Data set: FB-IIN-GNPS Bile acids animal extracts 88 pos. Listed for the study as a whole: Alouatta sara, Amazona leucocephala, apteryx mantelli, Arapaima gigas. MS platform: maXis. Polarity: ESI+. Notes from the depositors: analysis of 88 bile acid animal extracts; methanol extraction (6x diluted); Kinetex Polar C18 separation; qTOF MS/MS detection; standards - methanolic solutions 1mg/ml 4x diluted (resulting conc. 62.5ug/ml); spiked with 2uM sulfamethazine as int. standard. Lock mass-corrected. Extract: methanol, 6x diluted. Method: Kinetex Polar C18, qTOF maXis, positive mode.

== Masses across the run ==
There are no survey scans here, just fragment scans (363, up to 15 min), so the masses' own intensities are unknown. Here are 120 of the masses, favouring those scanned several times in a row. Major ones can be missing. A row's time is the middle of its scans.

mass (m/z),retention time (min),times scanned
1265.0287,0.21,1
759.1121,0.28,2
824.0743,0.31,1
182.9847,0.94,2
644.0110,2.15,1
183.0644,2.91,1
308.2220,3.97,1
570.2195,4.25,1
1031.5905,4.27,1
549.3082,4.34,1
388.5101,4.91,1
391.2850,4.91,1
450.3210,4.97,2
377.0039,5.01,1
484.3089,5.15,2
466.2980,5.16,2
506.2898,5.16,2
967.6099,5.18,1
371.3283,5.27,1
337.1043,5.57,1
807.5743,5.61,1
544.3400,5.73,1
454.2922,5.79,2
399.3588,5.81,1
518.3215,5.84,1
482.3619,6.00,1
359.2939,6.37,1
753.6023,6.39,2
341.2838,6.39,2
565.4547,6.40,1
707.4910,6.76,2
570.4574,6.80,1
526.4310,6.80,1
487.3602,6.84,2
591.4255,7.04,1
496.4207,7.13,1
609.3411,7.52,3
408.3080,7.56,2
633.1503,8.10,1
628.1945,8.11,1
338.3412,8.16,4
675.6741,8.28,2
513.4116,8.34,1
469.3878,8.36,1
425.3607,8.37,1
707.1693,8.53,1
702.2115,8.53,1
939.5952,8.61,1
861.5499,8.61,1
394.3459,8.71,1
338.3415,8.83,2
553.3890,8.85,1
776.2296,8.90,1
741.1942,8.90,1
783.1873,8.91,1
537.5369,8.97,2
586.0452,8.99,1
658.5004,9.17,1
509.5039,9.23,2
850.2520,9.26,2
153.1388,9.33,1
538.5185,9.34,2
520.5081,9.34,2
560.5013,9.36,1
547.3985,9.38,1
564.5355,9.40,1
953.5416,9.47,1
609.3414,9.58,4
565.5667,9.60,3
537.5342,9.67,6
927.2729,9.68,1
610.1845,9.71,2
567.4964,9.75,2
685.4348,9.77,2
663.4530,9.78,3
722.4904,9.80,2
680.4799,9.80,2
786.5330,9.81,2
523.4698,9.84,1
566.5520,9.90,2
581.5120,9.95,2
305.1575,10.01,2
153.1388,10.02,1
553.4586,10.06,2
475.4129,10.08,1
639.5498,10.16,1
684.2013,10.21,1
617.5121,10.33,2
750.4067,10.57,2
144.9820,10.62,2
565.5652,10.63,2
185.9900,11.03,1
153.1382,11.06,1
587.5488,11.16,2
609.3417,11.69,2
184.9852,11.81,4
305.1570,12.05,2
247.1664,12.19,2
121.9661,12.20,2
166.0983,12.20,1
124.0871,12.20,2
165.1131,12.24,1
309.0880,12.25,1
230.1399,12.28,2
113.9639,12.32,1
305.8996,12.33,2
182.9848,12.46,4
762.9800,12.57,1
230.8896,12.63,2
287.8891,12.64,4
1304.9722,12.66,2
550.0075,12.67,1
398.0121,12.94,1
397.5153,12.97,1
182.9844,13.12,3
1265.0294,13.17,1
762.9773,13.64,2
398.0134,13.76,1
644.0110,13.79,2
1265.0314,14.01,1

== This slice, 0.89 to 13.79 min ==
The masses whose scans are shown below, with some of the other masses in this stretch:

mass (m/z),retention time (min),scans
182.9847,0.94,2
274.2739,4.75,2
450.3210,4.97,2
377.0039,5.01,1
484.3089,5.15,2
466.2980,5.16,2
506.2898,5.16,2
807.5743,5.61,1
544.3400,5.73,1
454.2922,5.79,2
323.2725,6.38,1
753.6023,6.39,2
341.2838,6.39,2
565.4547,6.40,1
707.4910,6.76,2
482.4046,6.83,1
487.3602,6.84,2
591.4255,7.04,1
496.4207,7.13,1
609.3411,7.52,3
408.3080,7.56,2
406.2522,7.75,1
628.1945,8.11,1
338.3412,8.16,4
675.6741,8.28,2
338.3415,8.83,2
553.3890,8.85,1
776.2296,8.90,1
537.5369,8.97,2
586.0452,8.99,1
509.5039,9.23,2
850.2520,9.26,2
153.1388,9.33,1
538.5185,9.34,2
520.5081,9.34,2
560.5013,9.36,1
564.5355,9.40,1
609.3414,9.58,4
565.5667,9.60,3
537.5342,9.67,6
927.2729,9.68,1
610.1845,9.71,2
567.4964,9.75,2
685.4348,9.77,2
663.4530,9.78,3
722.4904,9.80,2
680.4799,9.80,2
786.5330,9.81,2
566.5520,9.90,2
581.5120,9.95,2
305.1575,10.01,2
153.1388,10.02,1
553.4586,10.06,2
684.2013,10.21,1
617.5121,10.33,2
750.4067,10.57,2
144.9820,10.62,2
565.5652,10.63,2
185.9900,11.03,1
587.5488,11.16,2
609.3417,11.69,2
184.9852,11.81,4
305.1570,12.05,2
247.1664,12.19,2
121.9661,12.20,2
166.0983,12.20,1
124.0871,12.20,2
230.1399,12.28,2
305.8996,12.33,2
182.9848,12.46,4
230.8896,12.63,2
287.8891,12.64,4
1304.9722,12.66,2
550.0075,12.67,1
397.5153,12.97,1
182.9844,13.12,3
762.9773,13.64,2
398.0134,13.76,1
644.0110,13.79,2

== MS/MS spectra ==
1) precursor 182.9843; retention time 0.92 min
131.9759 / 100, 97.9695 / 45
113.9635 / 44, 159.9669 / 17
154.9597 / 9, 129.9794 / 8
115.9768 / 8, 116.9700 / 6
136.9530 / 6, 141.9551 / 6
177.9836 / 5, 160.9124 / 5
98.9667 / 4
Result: Reads as inorganic or metal-containing ion.

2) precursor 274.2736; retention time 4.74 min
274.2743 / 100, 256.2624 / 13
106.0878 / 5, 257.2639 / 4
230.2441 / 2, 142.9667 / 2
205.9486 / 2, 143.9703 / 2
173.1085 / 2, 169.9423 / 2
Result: Composition C16H36NO2+; not identified further.

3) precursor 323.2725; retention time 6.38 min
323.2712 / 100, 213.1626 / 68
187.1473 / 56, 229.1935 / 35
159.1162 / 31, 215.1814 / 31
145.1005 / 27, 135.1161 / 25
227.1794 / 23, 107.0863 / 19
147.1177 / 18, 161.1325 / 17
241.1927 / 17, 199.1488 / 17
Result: Small ions: 161.1325 C12H17+, 159.1162 C12H15+, 145.1005 C11H13+, 135.1161 C10H15+, 107.0863 C8H11+.

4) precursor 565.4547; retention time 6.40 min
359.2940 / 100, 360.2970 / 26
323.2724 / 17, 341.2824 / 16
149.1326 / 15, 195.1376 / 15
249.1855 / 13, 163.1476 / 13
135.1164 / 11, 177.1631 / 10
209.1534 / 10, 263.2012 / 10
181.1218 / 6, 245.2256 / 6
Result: Small ions: 163.1476 C12H19+, 149.1326 C11H17+, 135.1164 C10H15+.

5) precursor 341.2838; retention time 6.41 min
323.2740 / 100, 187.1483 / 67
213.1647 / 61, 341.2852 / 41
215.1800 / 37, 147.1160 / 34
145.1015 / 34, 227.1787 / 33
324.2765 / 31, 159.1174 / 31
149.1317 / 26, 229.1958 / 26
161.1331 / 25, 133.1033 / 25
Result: Ion C24H37O+, likely [M+H-2H2O]+ of C24H40O3; structure open. Class: Steroids and steroid derivatives.
Ranked candidates:
- CC(CCC=O)C1CCC2C3C(O)CC4CCCCC4(C)C3CC(O)C12C as [M+H-2H2O]+ 0.06
- CC(CCC=O)C1CCC2C3CCC4CC(=O)CCC4(C)C3CCC12C as [M+H-H2O]+ 0.05
- Lithocholic acid, CC(CCC(=O)O)C1CCC2C3CCC4CC(O)CCC4(C)C3CCC12C as [M+H-2H2O]+ 0.04
- CC(CCC=O)C1CCC2C3CC(O)C4CC(O)CCC4(C)C3CCC12C as [M+H-2H2O]+ 0.03
- not listed 0.82
Annotated peaks:
- m/z 341.2852 C24H37O+ precursor
- m/z 323.2740 C24H35+ loss of H2O
- m/z 229.1958 C17H25+
- m/z 227.1787 C17H23+
- m/z 215.1800 C16H23+
- m/z 213.1647 C16H21+
- m/z 187.1483 C14H19+
- m/z 161.1331 C12H17+
- m/z 159.1174 C12H15+
- m/z 149.1317 C11H17+
- m/z 147.1160 C11H15+
- m/z 145.1015 C11H13+

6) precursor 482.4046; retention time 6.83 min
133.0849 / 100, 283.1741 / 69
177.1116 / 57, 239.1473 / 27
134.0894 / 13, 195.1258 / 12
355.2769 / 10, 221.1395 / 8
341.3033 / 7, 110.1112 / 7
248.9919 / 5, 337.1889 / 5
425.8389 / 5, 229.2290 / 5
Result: Tentative composition C25H56NO7+. The call may need more than this one scan.

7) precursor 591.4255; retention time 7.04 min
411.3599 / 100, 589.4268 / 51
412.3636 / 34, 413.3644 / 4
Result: Tentative composition C35H59O7+. The call may need more than this one scan.

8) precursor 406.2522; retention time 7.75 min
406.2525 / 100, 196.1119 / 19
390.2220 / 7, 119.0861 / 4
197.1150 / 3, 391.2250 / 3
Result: [M+H]+ of C30H31N, probably diAMS, CC(C)(c1ccccc1)c1ccc(Nc2ccc(C(C)(C)c3ccccc3)cc2)cc1. Class: Benzene and substituted derivatives.
Ranked candidates for C30H31N [M+H]+:
- diAMS, CC(C)(c1ccccc1)c1ccc(Nc2ccc(C(C)(C)c3ccccc3)cc2)cc1 0.83
- not listed 0.17
Annotated peaks:
- m/z 406.2525 C30H32N+ precursor
- m/z 390.2220 C29H28N+ loss of CH4
- m/z 196.1119 C14H14N+
- m/z 119.0861 C9H11+ from *C(C)(C)c1ccccc1

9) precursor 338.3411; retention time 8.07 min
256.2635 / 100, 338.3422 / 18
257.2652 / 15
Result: [M+H]+ of C22H43NO; probably N-cyclohexylhexadecanamide, CCCCCCCCCCCCCCCC(=O)NC1CCCCC1 or a near isomer.
Annotated peaks:
- m/z 338.3422 C22H44NO+ precursor
- m/z 256.2635 C16H34NO+ loss of C6H10

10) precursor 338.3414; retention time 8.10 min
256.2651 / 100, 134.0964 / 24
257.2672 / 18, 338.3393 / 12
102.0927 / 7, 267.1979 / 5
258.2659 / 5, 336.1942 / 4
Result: Tentative composition C22H44NO+. A better scan would help confirm this.

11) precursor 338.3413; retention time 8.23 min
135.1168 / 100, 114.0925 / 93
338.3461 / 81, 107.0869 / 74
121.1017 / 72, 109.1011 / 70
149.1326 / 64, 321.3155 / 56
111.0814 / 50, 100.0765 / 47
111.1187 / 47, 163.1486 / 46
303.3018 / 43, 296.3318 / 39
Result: Mass differences fit NH3 to 321.3155, C2H2O to 296.3318. Small ions: 135.1168 C10H15+, 121.1017 C9H13+, 109.1011 C8H13+, 100.0765 C5H10NO+.

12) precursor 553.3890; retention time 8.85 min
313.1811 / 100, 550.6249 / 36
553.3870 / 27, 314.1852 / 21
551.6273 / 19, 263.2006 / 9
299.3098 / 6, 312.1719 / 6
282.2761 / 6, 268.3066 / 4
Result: Tentative composition C30H58NaO5S+.
Ranked candidates for C30H58O5S [M+Na]+:
- Didodecyl 3,3'-sulphinylbispropionate, CCCCCCCCCCCCOC(=O)CC[S+]([O-])CCC(=O)OCCCCCCCCCCCC 0.42
- not listed 0.58
Annotated peaks:
- m/z 553.3870 C30H58NaO5S+ precursor
- m/z 313.1811 C15H30NaO3S+
- m/z 263.2006 C17H27O2+

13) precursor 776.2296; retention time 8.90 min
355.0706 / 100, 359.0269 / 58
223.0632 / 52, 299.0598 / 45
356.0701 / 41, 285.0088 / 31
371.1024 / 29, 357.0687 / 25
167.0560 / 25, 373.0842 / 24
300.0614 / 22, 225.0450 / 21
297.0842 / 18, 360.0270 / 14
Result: Reads as siloxane background ion.

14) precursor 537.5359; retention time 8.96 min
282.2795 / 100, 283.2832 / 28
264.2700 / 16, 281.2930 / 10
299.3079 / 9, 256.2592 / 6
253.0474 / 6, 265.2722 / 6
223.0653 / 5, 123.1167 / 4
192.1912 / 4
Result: [M+H]+ of C34H68N2O2; a weak lead is N-[2-(hexadecanoylamino)ethyl]hexadecanamide, CCCCCCCCCCCCCCCC(=O)NCCNC(=O)CCCCCCCCCCCCCCC or something close to it. Class: Fatty Acyls. A better scan would help confirm this.
Annotated peaks:
- m/z 282.2795 C18H36NO+
- m/z 123.1167 C9H15+

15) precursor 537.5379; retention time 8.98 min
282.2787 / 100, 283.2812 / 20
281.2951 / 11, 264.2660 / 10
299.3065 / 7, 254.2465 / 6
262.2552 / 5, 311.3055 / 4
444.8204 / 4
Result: [M+H]+ of C34H68N2O2; a weak lead is N-[2-(hexadecanoylamino)ethyl]hexadecanamide, CCCCCCCCCCCCCCCC(=O)NCCNC(=O)CCCCCCCCCCCCCCC or something close to it. Class: Fatty Acyls.
Ranked candidates for C34H68N2O2 [M+H]+:
- N-[2-(hexadecanoylamino)ethyl]hexadecanamide, CCCCCCCCCCCCCCCC(=O)NCCNC(=O)CCCCCCCCCCCCCCC 0.41
- not listed 0.59
Annotated peaks:
- m/z 311.3055 C19H39N2O+
- m/z 299.3065 C18H39N2O+
- m/z 282.2787 C18H36NO+
- m/z 281.2951 C18H37N2+

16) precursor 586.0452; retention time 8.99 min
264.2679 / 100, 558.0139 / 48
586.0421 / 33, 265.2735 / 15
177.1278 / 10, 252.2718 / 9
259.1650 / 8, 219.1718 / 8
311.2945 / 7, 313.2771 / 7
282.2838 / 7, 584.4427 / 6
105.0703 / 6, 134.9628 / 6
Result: Mass differences fit C2H4 to 558.0139. Small ions: 105.0703 C8H9+.

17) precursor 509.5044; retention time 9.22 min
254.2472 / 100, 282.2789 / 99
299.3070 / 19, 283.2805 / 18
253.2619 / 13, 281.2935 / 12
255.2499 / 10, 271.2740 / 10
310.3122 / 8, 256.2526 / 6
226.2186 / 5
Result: [M+H]+ of C32H64N2O2; a weak lead is N-[2-(tetradecanoylamino)ethyl]hexadecanamide, CCCCCCCCCCCCCCCC(=O)NCCNC(=O)CCCCCCCCCCCCC or something close to it. Class: Fatty Acyls.
Annotated peaks:
- m/z 299.3070 C18H39N2O+
- m/z 282.2789 C18H36NO+
- m/z 271.2740 C16H35N2O+
- m/z 254.2472 C16H32NO+

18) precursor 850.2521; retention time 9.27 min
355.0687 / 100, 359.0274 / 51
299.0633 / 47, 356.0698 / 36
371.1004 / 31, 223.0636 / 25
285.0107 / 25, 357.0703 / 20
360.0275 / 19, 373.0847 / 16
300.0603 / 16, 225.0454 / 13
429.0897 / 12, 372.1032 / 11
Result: Reads as siloxane background ion.

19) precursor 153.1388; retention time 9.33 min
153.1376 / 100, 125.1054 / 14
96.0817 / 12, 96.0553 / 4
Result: Composition C9H17N2+; not identified further.

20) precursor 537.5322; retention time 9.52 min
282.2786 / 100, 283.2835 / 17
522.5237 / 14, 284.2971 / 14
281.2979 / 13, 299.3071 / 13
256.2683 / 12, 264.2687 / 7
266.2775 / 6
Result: [M+H]+ of C34H68N2O2; a weak lead is N-[2-(hexadecanoylamino)ethyl]hexadecanamide, CCCCCCCCCCCCCCCC(=O)NCCNC(=O)CCCCCCCCCCCCCCC or something close to it. A better scan would help confirm this.
Annotated peaks:
- m/z 299.3071 C18H39N2O+
- m/z 282.2786 C18H36NO+
- m/z 264.2687 C18H34N+

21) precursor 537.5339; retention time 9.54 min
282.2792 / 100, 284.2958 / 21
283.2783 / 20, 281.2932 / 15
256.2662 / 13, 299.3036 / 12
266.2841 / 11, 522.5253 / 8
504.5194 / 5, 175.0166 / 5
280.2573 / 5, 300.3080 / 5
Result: [M+H]+ of C34H68N2O2; a weak lead is N-[2-(hexadecanoylamino)ethyl]hexadecanamide, CCCCCCCCCCCCCCCC(=O)NCCNC(=O)CCCCCCCCCCCCCCC or something close to it. A better scan would help confirm this.
Annotated peaks:
- m/z 284.2958 C18H38NO+
- m/z 282.2792 C18H36NO+
- m/z 266.2841 C18H36N+

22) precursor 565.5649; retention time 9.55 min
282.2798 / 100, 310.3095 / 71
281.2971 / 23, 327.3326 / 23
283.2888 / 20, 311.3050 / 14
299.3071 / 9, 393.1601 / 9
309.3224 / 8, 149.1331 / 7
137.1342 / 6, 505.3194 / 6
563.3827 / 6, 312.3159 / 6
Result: [M+H]+ of C36H72N2O2; probably N-[2-(hexadecanoylamino)ethyl]octadecanamide, CCCCCCCCCCCCCCCCCC(=O)NCCNC(=O)CCCCCCCCCCCCCCC or a near isomer. Class: Fatty Acyls. A better scan would help confirm this.
Annotated peaks:
- m/z 311.3050 C19H39N2O+
- m/z 310.3095 C20H40NO+
- m/z 299.3071 C18H39N2O+
- m/z 282.2798 C18H36NO+
- m/z 149.1331 C11H17+

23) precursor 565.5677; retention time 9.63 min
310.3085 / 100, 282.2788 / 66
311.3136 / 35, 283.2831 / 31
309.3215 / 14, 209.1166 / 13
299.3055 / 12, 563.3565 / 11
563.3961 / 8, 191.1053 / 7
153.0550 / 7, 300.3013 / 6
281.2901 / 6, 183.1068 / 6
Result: Composition C36H73N2O2+; not identified further. A better scan would help confirm this.

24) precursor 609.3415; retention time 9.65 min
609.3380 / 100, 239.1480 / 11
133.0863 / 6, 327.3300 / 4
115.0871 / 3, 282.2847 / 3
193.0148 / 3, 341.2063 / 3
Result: Small ions: 133.0863 C6H13O3+, 115.0871 C5H11N2O+.

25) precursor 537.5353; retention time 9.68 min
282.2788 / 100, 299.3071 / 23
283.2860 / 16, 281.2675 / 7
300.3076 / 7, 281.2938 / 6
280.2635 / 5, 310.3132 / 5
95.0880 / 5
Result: [M+H]+ of C34H68N2O2; a weak lead is N-[2-(hexadecanoylamino)ethyl]hexadecanamide, CCCCCCCCCCCCCCCC(=O)NCCNC(=O)CCCCCCCCCCCCCCC or something close to it. Class: Fatty Acyls.
Annotated peaks:
- m/z 299.3071 C18H39N2O+
- m/z 282.2788 C18H36NO+
- m/z 281.2938 C18H37N2+
- m/z 280.2635 C18H34NO+

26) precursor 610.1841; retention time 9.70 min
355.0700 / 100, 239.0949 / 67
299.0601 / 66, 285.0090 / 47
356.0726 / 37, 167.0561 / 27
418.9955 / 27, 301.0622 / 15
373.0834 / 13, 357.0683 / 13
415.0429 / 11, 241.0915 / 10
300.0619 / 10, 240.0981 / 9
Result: Reads as siloxane background ion. A better scan would help confirm this.

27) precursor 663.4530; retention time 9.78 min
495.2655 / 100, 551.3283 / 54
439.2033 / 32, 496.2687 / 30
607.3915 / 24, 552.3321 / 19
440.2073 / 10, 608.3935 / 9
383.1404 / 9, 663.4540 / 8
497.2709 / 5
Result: [M+H]+ of Tris(2,4-di-tert-butylphenyl)phosphate (C42H63O4P); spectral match. CC(C)(C)c1ccc(OP(=O)(Oc2ccc(C(C)(C)C)cc2C(C)(C)C)Oc2ccc(C(C)(C)C)cc2C(C)(C)C)c(C(C)(C)C)c1.
Annotated peaks:
- m/z 663.4540 C42H64O4P+ precursor
- m/z 607.3915 C38H56O4P+ loss of C4H8
- m/z 551.3283 C34H48O4P+
- m/z 495.2655 C30H40O4P+
- m/z 439.2033 C26H32O4P+
- m/z 383.1404 C22H24O4P+

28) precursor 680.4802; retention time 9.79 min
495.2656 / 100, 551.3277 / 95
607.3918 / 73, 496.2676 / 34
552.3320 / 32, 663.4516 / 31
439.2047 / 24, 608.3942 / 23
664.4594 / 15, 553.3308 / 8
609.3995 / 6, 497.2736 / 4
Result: Elutes with scan 27, and together they fit one molecule, C42H63O4P, as [M+H]+ there and [M+NH4]+ here. [M+NH4]+ of C42H63O4P, probably Tris(2,4-di-tert-butylphenyl)phosphate, CC(C)(C)c1ccc(OP(=O)(Oc2ccc(C(C)(C)C)cc2C(C)(C)C)Oc2ccc(C(C)(C)C)cc2C(C)(C)C)c(C(C)(C)C)c1.
Ranked candidates for C42H63O4P [M+NH4]+:
- Tris(2,4-di-tert-butylphenyl)phosphate, CC(C)(C)c1ccc(OP(=O)(Oc2ccc(C(C)(C)C)cc2C(C)(C)C)Oc2ccc(C(C)(C)C)cc2C(C)(C)C)c(C(C)(C)C)c1 0.80
- not listed 0.20
Annotated peaks:
- m/z 664.4594 C42H65O4P+•
- m/z 663.4516 C42H64O4P+ loss of NH3
- m/z 607.3918 C38H56O4P+ loss of C4H11N
- m/z 551.3277 C34H48O4P+
- m/z 495.2656 C30H40O4P+
- m/z 439.2047 C26H32O4P+

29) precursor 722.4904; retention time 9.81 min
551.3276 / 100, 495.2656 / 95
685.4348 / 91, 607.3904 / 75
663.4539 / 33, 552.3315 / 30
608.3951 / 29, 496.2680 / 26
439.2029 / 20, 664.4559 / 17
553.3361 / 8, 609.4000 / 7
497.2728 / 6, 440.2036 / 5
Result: Unassigned.

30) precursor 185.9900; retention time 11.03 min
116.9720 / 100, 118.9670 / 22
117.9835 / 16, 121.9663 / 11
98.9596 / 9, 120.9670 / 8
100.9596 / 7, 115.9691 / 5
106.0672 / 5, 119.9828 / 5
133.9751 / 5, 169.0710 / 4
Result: Reads as inorganic or metal-containing ion.

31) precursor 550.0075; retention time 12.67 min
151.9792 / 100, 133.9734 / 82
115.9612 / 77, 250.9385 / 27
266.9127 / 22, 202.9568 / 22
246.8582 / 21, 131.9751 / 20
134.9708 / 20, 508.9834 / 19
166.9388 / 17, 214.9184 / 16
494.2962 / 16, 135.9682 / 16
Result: Reads as inorganic or metal-containing ion.

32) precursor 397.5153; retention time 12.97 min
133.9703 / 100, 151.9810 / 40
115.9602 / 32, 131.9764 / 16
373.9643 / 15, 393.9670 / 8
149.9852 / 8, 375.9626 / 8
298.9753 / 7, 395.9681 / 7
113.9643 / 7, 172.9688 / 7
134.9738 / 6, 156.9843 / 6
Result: Reads as inorganic or metal-containing ion.

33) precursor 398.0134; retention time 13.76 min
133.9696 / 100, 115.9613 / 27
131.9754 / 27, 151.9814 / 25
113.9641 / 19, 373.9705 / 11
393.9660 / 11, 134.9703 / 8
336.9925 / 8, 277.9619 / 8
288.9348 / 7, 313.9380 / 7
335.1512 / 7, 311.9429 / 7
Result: Reads as inorganic or metal-containing ion.

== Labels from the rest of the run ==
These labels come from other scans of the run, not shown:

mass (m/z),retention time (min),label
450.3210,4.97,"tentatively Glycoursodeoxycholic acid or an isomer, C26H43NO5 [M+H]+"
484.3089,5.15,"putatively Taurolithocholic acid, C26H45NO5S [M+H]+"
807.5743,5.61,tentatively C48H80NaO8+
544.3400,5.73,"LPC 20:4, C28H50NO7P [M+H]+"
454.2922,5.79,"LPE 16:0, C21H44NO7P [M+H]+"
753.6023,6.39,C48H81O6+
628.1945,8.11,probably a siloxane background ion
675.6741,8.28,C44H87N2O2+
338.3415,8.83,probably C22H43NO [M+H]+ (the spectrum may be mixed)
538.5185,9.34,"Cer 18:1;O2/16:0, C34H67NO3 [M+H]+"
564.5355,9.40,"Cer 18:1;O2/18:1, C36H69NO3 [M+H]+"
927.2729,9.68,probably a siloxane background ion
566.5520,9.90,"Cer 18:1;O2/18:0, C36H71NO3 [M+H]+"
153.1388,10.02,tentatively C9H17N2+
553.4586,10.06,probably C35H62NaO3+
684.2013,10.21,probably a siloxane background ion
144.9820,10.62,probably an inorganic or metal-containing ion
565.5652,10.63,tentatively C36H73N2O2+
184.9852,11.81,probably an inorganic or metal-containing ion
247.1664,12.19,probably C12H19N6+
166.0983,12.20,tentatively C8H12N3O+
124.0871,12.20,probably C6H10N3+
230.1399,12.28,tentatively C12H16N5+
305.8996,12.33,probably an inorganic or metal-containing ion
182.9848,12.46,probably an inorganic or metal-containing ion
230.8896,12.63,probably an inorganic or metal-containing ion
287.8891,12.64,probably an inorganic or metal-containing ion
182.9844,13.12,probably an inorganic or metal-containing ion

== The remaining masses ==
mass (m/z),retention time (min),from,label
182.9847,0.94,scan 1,probably an inorganic or metal-containing ion
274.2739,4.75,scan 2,probably C16H36NO2+
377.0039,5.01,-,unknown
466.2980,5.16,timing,probably [M+H-H2O]+ of the molecule that gives 484.3089 (putatively Taurolithocholic acid)
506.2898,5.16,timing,probably [M+Na]+ of the molecule that gives 484.3089 (putatively Taurolithocholic acid)
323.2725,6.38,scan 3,unknown
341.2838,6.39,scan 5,probably C24H40O3 [M+H-2H2O]+
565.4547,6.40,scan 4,unknown
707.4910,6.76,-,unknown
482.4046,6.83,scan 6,tentatively C25H56NO7+
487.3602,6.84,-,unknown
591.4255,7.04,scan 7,tentatively C35H59O7+
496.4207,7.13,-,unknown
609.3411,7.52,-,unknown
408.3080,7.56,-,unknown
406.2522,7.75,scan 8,"likely diAMS, C30H31N [M+H]+, usually a lab contaminant"
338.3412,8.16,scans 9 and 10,"likely N-cyclohexylhexadecanamide or an isomer, C22H43NO [M+H]+, usually a lab contaminant"
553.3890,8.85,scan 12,tentatively C30H58NaO5S+
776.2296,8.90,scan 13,probably a siloxane background ion
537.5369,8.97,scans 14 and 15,"tentatively N-[2-(hexadecanoylamino)ethyl]hexadecanamide or an isomer, C34H68N2O2 [M+H]+, usually a lab contaminant"
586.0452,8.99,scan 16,unknown
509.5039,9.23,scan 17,"tentatively N-[2-(tetradecanoylamino)ethyl]hexadecanamide or an isomer, C32H64N2O2 [M+H]+, usually a lab contaminant"
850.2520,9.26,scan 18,probably a siloxane background ion
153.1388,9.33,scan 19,probably C9H17N2+
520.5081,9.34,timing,probably [M+H-H2O]+ of the molecule that gives 538.5185 (Cer 18:1;O2/16:0)
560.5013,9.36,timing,probably [M+Na]+ of the molecule that gives 538.5185 (Cer 18:1;O2/16:0)
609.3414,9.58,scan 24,unknown
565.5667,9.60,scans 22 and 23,"likely N-[2-(hexadecanoylamino)ethyl]octadecanamide or an isomer, C36H72N2O2 [M+H]+, usually a lab contaminant"
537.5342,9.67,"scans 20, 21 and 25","tentatively N-[2-(hexadecanoylamino)ethyl]hexadecanamide or an isomer, C34H68N2O2 [M+H]+, usually a lab contaminant"
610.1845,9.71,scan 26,probably a siloxane background ion
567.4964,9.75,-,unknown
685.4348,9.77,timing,"probably [M+Na]+ of the molecule that gives 663.4530 (putatively Tris(2,4-di-tert-butylphenyl)phosphate), usually a lab contaminant"
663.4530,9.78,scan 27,"putatively Tris(2,4-di-tert-butylphenyl)phosphate, C42H63O4P [M+H]+, usually a lab contaminant"
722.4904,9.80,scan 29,unknown
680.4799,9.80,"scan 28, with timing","probably [M+NH4]+ of the molecule that gives 663.4530 (putatively Tris(2,4-di-tert-butylphenyl)phosphate), usually a lab contaminant"
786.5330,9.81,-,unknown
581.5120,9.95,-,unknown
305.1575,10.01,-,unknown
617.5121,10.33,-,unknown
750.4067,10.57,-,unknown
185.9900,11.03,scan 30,probably an inorganic or metal-containing ion
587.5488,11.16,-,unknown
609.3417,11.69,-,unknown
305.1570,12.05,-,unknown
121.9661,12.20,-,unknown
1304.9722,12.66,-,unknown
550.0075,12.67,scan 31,probably an inorganic or metal-containing ion
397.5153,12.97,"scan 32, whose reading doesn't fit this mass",unknown
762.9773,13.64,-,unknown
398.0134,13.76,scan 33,probably an inorganic or metal-containing ion
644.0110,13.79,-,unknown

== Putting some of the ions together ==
- At 5.15 min, 3 masses probably come from one molecule, putatively Taurolithocholic acid (C26H45NO5S): 484.3089 [M+H]+, 506.2898 [M+Na]+ and 466.2980 [M+H-H2O]+.
- At 9.34 min, 3 masses probably come from one molecule, Cer 18:1;O2/16:0 (C34H67NO3): 538.5185 [M+H]+, 560.5013 [M+Na]+ and 520.5081 [M+H-H2O]+.
- At 9.78 min, 3 masses probably come from one molecule, putatively Tris(2,4-di-tert-butylphenyl)phosphate (C42H63O4P), usually a lab contaminant: 663.4530 [M+H]+, 685.4348 [M+Na]+ and 680.4799 [M+NH4]+.